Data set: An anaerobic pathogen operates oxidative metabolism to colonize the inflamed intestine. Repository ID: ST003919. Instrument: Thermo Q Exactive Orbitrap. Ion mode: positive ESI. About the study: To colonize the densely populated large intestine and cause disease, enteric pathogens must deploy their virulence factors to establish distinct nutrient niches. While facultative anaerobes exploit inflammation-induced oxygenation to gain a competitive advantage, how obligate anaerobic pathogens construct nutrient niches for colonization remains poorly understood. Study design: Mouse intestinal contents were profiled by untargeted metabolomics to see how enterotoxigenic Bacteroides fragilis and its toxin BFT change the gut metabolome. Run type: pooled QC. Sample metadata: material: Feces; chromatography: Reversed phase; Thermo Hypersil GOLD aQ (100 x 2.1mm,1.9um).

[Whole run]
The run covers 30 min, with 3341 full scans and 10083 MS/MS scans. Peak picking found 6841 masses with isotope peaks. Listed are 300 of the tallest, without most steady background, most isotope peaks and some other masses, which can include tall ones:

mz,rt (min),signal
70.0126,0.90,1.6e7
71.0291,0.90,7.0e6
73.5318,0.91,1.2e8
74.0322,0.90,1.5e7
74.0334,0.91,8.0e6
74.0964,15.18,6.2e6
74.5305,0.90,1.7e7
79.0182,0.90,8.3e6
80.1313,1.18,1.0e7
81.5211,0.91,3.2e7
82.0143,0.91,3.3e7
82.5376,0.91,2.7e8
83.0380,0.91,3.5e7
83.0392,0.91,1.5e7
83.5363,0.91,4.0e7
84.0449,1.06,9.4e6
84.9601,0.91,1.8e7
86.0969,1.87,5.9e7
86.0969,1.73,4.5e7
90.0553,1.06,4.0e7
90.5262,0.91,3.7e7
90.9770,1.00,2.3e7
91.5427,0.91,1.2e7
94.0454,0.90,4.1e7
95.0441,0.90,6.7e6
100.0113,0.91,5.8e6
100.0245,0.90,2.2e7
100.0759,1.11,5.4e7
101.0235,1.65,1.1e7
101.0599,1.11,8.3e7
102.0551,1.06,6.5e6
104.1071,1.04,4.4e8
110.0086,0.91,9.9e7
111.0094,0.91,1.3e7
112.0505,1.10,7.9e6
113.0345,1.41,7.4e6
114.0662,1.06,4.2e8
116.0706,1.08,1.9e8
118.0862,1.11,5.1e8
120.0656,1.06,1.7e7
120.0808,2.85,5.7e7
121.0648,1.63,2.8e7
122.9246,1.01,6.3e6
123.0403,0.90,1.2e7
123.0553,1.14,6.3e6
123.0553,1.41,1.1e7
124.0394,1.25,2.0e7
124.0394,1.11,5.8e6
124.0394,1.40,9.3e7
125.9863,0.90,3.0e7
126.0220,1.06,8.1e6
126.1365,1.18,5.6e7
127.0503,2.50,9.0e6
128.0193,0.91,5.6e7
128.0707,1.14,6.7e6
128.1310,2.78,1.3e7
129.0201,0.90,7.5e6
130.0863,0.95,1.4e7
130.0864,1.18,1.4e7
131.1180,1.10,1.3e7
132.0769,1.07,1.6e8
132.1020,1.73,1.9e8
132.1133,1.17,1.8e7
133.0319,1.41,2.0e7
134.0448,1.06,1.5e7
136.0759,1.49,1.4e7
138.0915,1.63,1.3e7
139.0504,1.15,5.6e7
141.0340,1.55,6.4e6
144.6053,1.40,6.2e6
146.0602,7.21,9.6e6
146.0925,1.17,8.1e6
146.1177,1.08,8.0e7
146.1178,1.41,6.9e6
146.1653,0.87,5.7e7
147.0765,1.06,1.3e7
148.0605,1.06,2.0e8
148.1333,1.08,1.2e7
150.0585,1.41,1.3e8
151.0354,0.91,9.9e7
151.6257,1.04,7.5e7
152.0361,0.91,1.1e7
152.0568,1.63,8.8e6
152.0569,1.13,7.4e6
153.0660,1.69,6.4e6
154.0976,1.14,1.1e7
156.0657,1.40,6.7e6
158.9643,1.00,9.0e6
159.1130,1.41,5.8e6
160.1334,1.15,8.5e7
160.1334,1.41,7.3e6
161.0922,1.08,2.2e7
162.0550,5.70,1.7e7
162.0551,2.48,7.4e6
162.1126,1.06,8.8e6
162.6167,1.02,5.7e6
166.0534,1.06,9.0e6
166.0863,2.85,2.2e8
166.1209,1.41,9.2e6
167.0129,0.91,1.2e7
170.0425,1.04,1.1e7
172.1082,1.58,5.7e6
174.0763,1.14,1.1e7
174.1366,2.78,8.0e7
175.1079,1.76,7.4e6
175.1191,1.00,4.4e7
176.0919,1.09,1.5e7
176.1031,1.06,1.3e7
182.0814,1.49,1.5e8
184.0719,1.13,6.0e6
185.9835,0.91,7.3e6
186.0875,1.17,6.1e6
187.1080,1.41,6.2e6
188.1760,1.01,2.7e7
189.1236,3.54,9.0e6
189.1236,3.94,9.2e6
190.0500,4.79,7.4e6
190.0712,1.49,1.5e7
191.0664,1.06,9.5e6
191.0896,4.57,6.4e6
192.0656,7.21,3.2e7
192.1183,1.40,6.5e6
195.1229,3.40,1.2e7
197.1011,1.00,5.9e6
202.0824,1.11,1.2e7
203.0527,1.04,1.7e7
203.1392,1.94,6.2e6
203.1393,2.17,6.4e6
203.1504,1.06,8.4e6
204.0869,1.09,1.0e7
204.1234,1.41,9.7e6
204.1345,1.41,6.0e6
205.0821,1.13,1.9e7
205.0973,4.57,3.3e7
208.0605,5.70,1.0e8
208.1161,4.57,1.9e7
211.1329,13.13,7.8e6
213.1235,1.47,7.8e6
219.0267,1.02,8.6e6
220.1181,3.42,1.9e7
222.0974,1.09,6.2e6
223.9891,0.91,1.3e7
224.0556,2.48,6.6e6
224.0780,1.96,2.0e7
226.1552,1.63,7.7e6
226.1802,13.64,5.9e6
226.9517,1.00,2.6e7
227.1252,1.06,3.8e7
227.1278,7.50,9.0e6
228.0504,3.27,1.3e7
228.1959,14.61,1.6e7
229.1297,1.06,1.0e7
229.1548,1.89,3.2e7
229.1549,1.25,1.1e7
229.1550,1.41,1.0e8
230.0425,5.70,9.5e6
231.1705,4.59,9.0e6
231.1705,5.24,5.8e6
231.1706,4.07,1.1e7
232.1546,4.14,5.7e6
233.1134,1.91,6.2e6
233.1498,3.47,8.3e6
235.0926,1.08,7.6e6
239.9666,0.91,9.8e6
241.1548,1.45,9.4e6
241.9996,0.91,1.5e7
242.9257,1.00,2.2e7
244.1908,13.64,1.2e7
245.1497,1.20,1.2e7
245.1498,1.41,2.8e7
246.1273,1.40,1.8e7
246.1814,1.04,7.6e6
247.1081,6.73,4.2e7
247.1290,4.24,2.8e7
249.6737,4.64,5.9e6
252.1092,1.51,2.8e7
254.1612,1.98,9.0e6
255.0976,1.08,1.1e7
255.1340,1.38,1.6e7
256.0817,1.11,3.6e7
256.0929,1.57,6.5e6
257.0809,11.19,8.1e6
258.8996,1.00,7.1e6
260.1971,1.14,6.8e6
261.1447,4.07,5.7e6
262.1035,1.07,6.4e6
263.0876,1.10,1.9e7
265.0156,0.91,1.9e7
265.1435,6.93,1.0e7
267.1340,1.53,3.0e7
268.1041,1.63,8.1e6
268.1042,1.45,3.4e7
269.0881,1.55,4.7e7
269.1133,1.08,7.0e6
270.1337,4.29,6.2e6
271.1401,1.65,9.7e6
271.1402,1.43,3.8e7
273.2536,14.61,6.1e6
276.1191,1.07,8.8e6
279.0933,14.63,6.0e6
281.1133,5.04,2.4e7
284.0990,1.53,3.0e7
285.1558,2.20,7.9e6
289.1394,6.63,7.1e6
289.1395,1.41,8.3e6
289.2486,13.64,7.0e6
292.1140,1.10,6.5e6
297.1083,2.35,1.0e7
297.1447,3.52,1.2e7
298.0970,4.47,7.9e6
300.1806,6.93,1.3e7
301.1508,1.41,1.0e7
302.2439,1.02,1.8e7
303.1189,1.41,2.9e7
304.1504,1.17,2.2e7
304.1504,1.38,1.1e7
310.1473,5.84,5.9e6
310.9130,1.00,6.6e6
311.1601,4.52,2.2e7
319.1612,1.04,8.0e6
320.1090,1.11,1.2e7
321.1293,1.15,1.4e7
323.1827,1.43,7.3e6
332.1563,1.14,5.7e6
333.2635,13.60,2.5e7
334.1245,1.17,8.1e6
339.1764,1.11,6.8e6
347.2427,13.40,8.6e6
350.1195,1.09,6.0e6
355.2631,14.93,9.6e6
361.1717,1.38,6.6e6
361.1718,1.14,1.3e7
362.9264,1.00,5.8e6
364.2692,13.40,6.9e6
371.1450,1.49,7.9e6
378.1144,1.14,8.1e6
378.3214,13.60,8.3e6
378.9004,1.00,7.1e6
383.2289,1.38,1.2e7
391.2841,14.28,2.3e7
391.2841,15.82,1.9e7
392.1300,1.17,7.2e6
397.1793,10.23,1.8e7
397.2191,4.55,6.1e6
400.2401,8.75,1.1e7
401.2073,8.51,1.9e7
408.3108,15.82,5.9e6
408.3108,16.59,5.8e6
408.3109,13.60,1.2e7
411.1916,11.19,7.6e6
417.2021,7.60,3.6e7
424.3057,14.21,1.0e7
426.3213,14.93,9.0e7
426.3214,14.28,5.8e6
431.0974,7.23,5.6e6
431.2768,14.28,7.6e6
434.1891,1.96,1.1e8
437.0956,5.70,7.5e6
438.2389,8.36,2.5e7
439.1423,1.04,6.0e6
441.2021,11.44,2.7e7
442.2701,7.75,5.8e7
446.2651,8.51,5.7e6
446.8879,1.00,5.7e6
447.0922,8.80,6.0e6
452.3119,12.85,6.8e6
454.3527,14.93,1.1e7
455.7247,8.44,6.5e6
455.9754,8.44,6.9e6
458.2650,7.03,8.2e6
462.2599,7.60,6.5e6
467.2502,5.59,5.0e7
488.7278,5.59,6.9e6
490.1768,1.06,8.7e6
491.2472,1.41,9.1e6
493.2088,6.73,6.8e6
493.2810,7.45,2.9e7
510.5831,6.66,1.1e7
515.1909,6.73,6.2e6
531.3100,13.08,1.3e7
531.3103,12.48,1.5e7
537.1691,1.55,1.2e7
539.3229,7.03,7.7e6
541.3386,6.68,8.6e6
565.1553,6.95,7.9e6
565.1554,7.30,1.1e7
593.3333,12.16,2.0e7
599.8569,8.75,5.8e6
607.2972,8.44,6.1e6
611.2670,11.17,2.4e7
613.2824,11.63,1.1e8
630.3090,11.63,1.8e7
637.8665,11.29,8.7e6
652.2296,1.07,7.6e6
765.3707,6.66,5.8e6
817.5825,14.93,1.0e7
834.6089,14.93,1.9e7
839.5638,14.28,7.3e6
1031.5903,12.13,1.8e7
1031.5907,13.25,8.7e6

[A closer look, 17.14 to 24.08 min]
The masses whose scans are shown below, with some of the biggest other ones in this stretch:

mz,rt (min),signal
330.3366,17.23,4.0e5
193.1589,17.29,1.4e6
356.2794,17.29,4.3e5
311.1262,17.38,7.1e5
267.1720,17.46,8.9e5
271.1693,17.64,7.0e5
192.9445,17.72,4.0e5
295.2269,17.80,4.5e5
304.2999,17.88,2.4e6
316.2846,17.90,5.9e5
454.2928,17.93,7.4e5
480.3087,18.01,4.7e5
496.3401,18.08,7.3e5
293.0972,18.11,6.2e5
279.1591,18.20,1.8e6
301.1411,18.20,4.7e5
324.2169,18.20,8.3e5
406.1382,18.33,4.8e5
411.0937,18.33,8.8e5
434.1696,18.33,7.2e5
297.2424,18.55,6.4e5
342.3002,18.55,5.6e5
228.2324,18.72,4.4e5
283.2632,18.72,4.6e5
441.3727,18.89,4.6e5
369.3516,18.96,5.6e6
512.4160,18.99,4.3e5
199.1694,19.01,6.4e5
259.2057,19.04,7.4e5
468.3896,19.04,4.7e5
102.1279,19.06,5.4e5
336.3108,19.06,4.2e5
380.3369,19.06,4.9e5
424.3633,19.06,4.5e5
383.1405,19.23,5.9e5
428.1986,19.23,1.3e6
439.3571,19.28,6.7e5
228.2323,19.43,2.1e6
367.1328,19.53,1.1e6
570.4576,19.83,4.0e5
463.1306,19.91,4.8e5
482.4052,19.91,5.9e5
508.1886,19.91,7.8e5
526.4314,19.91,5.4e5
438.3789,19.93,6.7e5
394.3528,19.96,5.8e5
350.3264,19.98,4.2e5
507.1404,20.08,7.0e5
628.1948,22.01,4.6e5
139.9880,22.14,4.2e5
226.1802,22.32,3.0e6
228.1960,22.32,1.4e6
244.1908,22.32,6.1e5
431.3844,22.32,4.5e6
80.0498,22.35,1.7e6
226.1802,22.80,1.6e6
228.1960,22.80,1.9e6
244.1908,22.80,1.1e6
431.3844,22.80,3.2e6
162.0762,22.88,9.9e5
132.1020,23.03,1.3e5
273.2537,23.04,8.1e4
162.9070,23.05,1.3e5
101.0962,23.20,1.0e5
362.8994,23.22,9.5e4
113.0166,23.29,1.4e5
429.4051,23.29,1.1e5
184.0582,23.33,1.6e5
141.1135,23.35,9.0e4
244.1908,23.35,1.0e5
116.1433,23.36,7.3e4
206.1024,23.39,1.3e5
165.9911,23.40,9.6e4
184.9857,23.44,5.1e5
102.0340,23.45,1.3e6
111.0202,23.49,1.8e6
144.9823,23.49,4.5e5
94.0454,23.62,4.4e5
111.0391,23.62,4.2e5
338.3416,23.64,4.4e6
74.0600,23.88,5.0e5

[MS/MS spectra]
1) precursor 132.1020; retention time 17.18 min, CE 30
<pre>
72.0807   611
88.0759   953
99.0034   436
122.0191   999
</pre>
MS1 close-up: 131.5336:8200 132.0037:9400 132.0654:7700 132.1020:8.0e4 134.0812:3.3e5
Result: The ion is C6H14NO2+. Confidence 0.99.
Peak formulas, by exact mass: 88.0759 C4H10NO+ loss of C2H4O | 72.0807 C4H10N+ loss of C2H4O2

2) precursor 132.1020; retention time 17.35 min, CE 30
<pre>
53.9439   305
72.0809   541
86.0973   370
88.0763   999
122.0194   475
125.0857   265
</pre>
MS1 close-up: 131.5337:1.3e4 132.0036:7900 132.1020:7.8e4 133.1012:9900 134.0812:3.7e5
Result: The ion is C6H14NO2+. Confidence 0.99.
Peak formulas, by exact mass: 88.0763 C4H10NO+ loss of C2H4O | 86.0973 C5H12N+ loss of CH2O2 | 72.0809 C4H10N+ loss of C2H4O2

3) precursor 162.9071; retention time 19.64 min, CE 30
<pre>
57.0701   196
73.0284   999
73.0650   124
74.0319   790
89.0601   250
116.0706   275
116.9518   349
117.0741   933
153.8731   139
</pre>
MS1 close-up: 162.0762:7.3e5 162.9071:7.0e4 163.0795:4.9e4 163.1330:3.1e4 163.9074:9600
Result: Not annotated. The spectrum may be mixed.

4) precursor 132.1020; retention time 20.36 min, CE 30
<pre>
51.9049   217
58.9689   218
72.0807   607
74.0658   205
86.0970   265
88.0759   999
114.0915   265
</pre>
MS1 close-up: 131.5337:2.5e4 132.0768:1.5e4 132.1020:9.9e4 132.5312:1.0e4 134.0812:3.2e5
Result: The ion is C6H14NO2+. Confidence 1.00.
Peak formulas, by exact mass: 114.0915 C6H12NO+ loss of H2O | 88.0759 C4H10NO+ loss of C2H4O | 86.0970 C5H12N+ loss of CH2O2 | 72.0807 C4H10N+ loss of C2H4O2

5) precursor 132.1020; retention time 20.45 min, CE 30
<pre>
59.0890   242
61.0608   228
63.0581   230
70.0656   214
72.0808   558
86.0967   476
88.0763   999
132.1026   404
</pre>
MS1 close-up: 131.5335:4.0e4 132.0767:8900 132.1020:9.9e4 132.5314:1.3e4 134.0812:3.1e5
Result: The ion is C6H14NO2+. Confidence 1.00.
Peak formulas, by exact mass: 132.1026 C6H14NO2+ precursor | 88.0763 C4H10NO+ loss of C2H4O | 86.0967 C5H12N+ loss of CH2O2 | 72.0808 C4H10N+ loss of C2H4O2 | 70.0656 C4H8N+ loss of C2H6O2
Ranked candidates: 4-(2-Hydroxyethyl)morpholine, OCCN1CCOCC1 as [M+H]+ 13% | 2-hydroxy-4,4-dimethylmorpholin-4-ium, C[N+]1(C)CCOC(O)C1 as [M]+ 11% | none of these 76%

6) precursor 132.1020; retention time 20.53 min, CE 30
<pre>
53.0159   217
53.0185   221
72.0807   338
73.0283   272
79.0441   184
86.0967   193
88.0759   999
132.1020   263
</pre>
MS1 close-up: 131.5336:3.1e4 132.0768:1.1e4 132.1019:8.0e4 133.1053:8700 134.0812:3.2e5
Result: The ion is C6H14NO2+. Confidence 0.99.
Peak formulas, by exact mass: 132.1020 C6H14NO2+ precursor | 88.0759 C4H10NO+ loss of C2H4O | 86.0967 C5H12N+ loss of CH2O2 | 73.0283 C3H5O2+ loss of C3H9N | 72.0807 C4H10N+ loss of C2H4O2

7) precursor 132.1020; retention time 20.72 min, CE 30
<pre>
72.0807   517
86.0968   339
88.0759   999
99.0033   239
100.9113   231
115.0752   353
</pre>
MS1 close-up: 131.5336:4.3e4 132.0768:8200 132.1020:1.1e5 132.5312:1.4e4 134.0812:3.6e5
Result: The ion is C6H14NO2+. Confidence 0.99.
Peak formulas, by exact mass: 115.0752 C6H11O2+ loss of NH3 | 88.0759 C4H10NO+ loss of C2H4O | 86.0968 C5H12N+ loss of CH2O2 | 72.0807 C4H10N+ loss of C2H4O2

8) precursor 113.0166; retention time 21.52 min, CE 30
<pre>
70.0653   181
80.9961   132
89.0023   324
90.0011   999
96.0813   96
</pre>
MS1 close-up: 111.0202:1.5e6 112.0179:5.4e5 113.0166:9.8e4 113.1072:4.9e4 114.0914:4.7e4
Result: Not annotated. The spectrum may be mixed.

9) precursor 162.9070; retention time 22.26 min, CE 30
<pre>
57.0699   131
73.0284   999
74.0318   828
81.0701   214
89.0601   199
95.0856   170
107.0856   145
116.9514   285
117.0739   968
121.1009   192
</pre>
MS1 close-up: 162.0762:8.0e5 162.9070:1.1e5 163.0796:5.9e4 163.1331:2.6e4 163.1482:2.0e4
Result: Unknown. The spectrum may be mixed.

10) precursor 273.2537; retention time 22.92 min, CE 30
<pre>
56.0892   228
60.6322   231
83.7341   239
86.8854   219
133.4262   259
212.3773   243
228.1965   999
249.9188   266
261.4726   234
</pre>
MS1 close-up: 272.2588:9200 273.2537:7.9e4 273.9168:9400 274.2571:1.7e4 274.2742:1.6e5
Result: Best ion formula, uncertain: C15H33N2O2+. Much of the strong signal is not assigned to this ion.

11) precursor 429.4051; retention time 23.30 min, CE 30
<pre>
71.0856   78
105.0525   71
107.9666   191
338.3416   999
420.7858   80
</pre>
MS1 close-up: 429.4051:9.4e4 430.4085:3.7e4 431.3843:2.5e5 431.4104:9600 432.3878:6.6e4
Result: Best ion formula, uncertain: C25H53N2O3+. Confidence 0.72.
Peak formulas, by exact mass: 338.3416 C22H44NO+ loss of C3H9NO2 | 71.0856 C5H11+

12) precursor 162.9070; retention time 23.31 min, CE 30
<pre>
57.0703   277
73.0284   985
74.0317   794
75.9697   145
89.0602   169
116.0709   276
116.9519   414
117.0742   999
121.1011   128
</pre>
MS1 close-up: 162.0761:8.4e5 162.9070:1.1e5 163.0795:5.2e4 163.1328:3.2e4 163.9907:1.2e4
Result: No confident match or formula.

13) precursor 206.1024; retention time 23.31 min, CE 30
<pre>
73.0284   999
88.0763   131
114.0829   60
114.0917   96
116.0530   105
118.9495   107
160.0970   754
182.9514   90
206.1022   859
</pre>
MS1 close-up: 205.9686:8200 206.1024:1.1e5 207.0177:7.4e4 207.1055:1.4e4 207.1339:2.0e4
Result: Ion C8H16NO5+, likely [M+H]+ of C8H15NO5; structure open. Confidence 0.88.
Peak formulas, by exact mass: 206.1022 C8H16NO5+ precursor | 160.0970 C7H14NO3+ loss of CH2O2 | 114.0917 C6H12NO+ loss of C2H4O4 | 88.0763 C4H10NO+ loss of C4H6O4 | 73.0284 C3H5O2+ loss of C5H11NO3
Ranked candidates for C8H15NO5 [M+H]+: O=COCCN(CCO)CCOC=O (in silico) 12% | none of these 88%

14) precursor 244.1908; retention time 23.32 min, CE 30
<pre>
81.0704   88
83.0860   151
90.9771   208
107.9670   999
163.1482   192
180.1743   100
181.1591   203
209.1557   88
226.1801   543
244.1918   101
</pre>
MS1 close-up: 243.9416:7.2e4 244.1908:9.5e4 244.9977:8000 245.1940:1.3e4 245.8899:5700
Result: Ion C13H26NO3+, likely [M+H]+ of C13H25NO3; structure open.

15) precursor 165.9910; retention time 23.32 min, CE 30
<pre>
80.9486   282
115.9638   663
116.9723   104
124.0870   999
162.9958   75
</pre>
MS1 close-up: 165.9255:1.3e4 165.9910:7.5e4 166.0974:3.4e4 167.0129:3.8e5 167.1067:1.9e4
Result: Likely inorganic or metal-containing ion. Confidence 0.80.

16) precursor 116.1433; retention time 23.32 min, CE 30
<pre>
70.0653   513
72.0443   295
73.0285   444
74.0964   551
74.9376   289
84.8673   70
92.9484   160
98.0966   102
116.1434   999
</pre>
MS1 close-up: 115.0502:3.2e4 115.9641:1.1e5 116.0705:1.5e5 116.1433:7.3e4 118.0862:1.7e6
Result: Best ion formula, uncertain: C7H18N+. The spectrum may be mixed.

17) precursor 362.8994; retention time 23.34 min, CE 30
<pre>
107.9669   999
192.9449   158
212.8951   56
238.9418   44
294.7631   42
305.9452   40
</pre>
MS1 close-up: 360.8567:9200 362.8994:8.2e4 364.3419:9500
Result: Likely inorganic or metal-containing ion. Confidence 0.65.

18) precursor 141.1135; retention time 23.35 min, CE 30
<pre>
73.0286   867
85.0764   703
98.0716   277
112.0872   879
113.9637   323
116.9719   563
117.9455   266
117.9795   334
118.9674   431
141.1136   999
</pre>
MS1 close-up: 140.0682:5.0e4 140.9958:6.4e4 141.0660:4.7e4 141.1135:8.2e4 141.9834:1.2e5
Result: C6H12N4, seen as [M+H]+; assigned to Methenamine, C1N2CN3CN1CN(C2)C3. The spectrum may be mixed.

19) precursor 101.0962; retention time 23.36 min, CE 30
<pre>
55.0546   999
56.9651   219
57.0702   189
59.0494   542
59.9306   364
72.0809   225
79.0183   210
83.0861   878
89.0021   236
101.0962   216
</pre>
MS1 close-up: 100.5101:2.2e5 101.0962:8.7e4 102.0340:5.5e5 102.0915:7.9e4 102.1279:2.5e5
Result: Ion C6H13O+, likely [M+H]+ of C6H12O; structure open. Confidence 0.90. The spectrum may be mixed.
Peak formulas, by exact mass: 101.0962 C6H13O+ precursor | 83.0861 C6H11+ loss of H2O | 59.0494 C3H7O+ loss of C3H6 | 57.0702 C4H9+ loss of C2H4O | 55.0546 C4H7+ loss of C2H6O
Ranked candidates for C6H12O [M+H]+: Methyl isobutyl ketone, CC(=O)CC(C)C 34% | 3-Hexen-1-ol, CCC=CCCO 3% | Ethyl isopropyl ketone, CCC(=O)C(C)C 3% | none of these 60%

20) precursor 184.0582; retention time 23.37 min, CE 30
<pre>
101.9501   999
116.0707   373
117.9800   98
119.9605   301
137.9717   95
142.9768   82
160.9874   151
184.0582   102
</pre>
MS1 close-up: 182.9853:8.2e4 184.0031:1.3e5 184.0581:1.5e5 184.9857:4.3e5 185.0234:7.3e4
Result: Likely inorganic or metal-containing ion. Confidence 0.80.

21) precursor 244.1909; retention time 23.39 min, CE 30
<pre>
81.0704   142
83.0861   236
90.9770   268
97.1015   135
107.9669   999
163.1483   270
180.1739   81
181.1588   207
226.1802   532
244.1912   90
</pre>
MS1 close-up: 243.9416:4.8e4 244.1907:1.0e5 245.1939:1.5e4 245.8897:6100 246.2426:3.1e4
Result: Ion C13H26NO3+, likely [M+H]+ of C13H25NO3; structure open. Confidence 0.92.
Peak formulas, by exact mass: 244.1912 C13H26NO3+ precursor | 226.1802 C13H24NO2+ loss of H2O | 181.1588 C12H21O+ loss of CH5NO2 | 180.1739 C12H22N+ loss of CH2O2 + H2O | 163.1483 C12H19+ | 97.1015 C7H13+ loss of C6H13NO3 | 83.0861 C6H11+ loss of C7H15NO3 | 81.0704 C6H9+ loss of C7H17NO3
Ranked candidates for C13H25NO3 [M+H]+: 13-amino-13-oxotridecanoic acid, NC(=O)CCCCCCCCCCCC(=O)O (in silico) 12% | none of these 88%

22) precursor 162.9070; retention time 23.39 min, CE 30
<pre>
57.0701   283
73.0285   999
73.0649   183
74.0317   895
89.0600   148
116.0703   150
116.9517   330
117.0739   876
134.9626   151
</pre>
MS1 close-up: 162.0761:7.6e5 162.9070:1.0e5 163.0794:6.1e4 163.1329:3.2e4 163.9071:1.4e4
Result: Unassigned.

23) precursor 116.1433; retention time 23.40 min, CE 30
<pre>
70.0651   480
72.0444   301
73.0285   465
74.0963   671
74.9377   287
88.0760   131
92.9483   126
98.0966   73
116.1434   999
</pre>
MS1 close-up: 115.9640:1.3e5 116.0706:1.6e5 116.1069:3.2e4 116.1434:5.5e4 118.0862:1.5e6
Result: Best ion formula, uncertain: C7H18N+. The spectrum may be mixed.

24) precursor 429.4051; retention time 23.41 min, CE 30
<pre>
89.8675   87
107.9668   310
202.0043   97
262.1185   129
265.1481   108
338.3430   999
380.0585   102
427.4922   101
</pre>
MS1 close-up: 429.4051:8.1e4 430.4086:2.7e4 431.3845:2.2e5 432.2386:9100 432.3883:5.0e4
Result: Best ion formula, uncertain: C25H53N2O3+. Confidence 0.51.
Peak formulas, by exact mass: 338.3430 C22H44NO+ loss of C3H9NO2

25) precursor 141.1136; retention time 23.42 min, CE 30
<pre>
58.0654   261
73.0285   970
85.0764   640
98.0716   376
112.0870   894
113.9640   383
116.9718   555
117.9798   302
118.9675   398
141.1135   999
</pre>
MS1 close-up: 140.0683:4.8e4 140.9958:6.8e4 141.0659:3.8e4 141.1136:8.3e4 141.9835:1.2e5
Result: The ion is C6H13N4+. The spectrum may be mixed.

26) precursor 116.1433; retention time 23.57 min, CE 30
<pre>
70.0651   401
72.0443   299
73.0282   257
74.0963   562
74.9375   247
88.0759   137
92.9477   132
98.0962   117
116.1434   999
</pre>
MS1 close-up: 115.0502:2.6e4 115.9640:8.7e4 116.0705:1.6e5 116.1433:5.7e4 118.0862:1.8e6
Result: Best ion formula, uncertain: C7H18N+. The spectrum may be mixed.

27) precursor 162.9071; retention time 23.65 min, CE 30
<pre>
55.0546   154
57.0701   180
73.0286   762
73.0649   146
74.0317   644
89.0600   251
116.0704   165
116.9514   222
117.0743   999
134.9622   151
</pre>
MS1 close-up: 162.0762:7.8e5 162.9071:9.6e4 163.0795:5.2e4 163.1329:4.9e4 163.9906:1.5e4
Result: Not annotated. The spectrum may be mixed.

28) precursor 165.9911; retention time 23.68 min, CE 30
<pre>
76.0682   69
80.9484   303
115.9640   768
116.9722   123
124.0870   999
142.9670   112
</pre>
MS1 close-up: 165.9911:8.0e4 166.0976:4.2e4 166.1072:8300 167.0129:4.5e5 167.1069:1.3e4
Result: Likely inorganic or metal-containing ion. This scan alone may not settle the call. Confidence 0.78.

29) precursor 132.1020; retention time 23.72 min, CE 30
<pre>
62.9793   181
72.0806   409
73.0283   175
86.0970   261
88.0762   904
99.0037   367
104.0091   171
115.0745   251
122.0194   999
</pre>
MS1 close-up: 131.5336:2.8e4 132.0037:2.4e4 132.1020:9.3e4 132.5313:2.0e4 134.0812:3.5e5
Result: Ion C6H14NO2+, likely [M+H]+ of C6H13NO2; structure open. Confidence 0.70.
Peak formulas, by exact mass: 115.0745 C6H11O2+ loss of NH3 | 88.0762 C4H10NO+ loss of C2H4O | 86.0970 C5H12N+ loss of CH2O2 | 73.0283 C3H5O2+ loss of C3H9N | 72.0806 C4H10N+ loss of C2H4O2

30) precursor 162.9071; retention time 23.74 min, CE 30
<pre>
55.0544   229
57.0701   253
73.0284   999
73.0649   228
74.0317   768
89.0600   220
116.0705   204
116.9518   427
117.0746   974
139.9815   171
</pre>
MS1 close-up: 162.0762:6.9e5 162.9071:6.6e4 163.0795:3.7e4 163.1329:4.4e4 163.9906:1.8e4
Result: Not annotated. The spectrum may be mixed.

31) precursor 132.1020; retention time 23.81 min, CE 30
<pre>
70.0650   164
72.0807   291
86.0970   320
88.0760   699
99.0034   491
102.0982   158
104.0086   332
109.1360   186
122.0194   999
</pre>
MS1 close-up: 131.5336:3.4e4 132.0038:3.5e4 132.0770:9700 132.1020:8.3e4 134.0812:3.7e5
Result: The ion is C6H14NO2+. Much of the strong signal is not assigned to this ion. The spectrum may be mixed.

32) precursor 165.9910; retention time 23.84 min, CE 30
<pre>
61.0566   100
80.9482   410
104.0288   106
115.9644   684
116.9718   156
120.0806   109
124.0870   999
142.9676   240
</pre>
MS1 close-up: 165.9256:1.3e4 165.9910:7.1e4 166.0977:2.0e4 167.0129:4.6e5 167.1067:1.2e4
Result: Likely inorganic or metal-containing ion. Confidence 0.80.

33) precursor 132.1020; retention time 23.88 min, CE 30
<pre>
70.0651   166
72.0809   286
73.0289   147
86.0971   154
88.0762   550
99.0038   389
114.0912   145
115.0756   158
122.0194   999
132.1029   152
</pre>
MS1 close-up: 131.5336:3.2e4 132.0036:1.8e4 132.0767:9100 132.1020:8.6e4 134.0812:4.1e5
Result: The ion is C6H14NO2+. Confidence 0.99.
Peak formulas, by exact mass: 132.1029 C6H14NO2+ precursor | 115.0756 C6H11O2+ loss of NH3 | 114.0912 C6H12NO+ loss of H2O | 88.0762 C4H10NO+ loss of C2H4O | 86.0971 C5H12N+ loss of CH2O2 | 73.0289 C3H5O2+ loss of C3H9N | 72.0809 C4H10N+ loss of C2H4O2 | 70.0651 C4H8N+ loss of C2H6O2

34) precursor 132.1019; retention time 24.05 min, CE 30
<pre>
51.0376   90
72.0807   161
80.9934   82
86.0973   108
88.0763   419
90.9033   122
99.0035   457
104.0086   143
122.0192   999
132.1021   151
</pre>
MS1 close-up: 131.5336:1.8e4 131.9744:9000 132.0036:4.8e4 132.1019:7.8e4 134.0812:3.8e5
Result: Ion C6H14NO2+, likely [M+H]+ of C6H13NO2; structure open. Much of the strong signal is not assigned to this ion. The spectrum may be mixed.

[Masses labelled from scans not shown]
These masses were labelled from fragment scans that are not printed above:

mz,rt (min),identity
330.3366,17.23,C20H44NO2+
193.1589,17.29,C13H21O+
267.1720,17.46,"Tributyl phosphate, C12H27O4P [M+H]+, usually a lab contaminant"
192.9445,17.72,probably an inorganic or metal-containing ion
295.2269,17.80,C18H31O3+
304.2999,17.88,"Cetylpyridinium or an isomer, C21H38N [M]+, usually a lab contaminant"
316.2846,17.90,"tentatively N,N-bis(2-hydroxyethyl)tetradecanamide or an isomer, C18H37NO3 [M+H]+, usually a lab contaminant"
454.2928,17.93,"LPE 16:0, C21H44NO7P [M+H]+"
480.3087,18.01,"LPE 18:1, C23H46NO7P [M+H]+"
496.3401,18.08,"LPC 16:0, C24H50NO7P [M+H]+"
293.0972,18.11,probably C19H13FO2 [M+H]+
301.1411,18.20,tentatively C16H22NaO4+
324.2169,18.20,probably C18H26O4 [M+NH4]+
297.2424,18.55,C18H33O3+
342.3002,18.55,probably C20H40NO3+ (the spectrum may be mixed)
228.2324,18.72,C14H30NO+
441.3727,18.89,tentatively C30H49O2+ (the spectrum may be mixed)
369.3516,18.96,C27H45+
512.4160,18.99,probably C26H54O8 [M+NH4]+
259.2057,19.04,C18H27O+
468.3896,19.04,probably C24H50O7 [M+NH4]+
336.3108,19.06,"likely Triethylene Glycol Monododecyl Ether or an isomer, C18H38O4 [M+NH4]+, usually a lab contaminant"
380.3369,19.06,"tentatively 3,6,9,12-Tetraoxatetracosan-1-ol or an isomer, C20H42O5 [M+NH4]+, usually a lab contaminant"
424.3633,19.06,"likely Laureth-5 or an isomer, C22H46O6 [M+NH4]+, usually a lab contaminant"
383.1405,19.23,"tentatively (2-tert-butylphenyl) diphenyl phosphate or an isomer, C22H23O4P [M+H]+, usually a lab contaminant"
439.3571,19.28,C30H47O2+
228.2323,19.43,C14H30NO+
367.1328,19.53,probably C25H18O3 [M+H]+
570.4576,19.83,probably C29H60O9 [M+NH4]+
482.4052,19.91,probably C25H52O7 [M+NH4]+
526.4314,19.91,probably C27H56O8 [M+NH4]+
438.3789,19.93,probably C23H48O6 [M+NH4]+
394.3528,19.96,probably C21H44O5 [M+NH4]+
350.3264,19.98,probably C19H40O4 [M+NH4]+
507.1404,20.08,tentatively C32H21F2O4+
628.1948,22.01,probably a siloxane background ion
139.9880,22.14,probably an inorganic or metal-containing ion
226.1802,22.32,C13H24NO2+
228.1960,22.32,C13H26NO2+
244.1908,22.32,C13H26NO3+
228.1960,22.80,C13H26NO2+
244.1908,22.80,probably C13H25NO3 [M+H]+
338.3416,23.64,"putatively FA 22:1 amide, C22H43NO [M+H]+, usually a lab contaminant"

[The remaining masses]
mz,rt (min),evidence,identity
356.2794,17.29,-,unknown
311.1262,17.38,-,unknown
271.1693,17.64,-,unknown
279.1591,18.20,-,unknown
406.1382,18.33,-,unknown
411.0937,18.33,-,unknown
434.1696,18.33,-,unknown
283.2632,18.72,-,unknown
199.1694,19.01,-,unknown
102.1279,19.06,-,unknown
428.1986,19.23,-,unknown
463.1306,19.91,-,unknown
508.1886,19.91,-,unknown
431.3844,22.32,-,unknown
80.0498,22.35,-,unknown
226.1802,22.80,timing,probably [M+H-H2O]+ of the molecule that gives 244.1908 (C13H25NO3)
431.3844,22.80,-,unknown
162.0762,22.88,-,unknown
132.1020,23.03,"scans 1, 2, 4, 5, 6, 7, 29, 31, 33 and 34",probably C6H13NO2 [M+H]+
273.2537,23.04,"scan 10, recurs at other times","tentatively C15H33N2O2+ (the spectrum may be mixed) (perhaps background, or a peak's tail)"
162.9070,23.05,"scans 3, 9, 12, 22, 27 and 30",unknown
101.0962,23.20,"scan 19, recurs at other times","probably C6H12O [M+H]+ (the spectrum may be mixed) (perhaps background, or a peak's tail)"
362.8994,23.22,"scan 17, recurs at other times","probably an inorganic or metal-containing ion (perhaps background, or a peak's tail)"
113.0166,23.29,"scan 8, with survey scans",probably an isotope peak of 111.0202
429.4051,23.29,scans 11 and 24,tentatively C25H53N2O3+
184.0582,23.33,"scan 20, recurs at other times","probably an inorganic or metal-containing ion (perhaps background, or a peak's tail)"
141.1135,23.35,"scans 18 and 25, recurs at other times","likely Methenamine, C6H12N4 [M+H]+ (the spectrum may be mixed), usually a lab contaminant (perhaps background, or a peak's tail)"
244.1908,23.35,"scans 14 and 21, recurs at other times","probably C13H25NO3 [M+H]+ (perhaps background, or a peak's tail)"
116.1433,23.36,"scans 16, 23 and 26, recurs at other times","tentatively C7H18N+ (the spectrum may be mixed) (perhaps background, or a peak's tail)"
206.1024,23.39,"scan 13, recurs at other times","probably C8H15NO5 [M+H]+ (perhaps background, or a peak's tail)"
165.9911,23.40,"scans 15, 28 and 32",probably an inorganic or metal-containing ion
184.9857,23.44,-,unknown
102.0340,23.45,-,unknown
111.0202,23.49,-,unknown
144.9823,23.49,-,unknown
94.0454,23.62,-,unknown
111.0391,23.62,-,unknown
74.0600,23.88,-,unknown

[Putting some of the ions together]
- At 22.80 min, 2 masses probably come from one molecule, C13H25NO3: 244.1908 [M+H]+ and 226.1802 [M+H-H2O]+.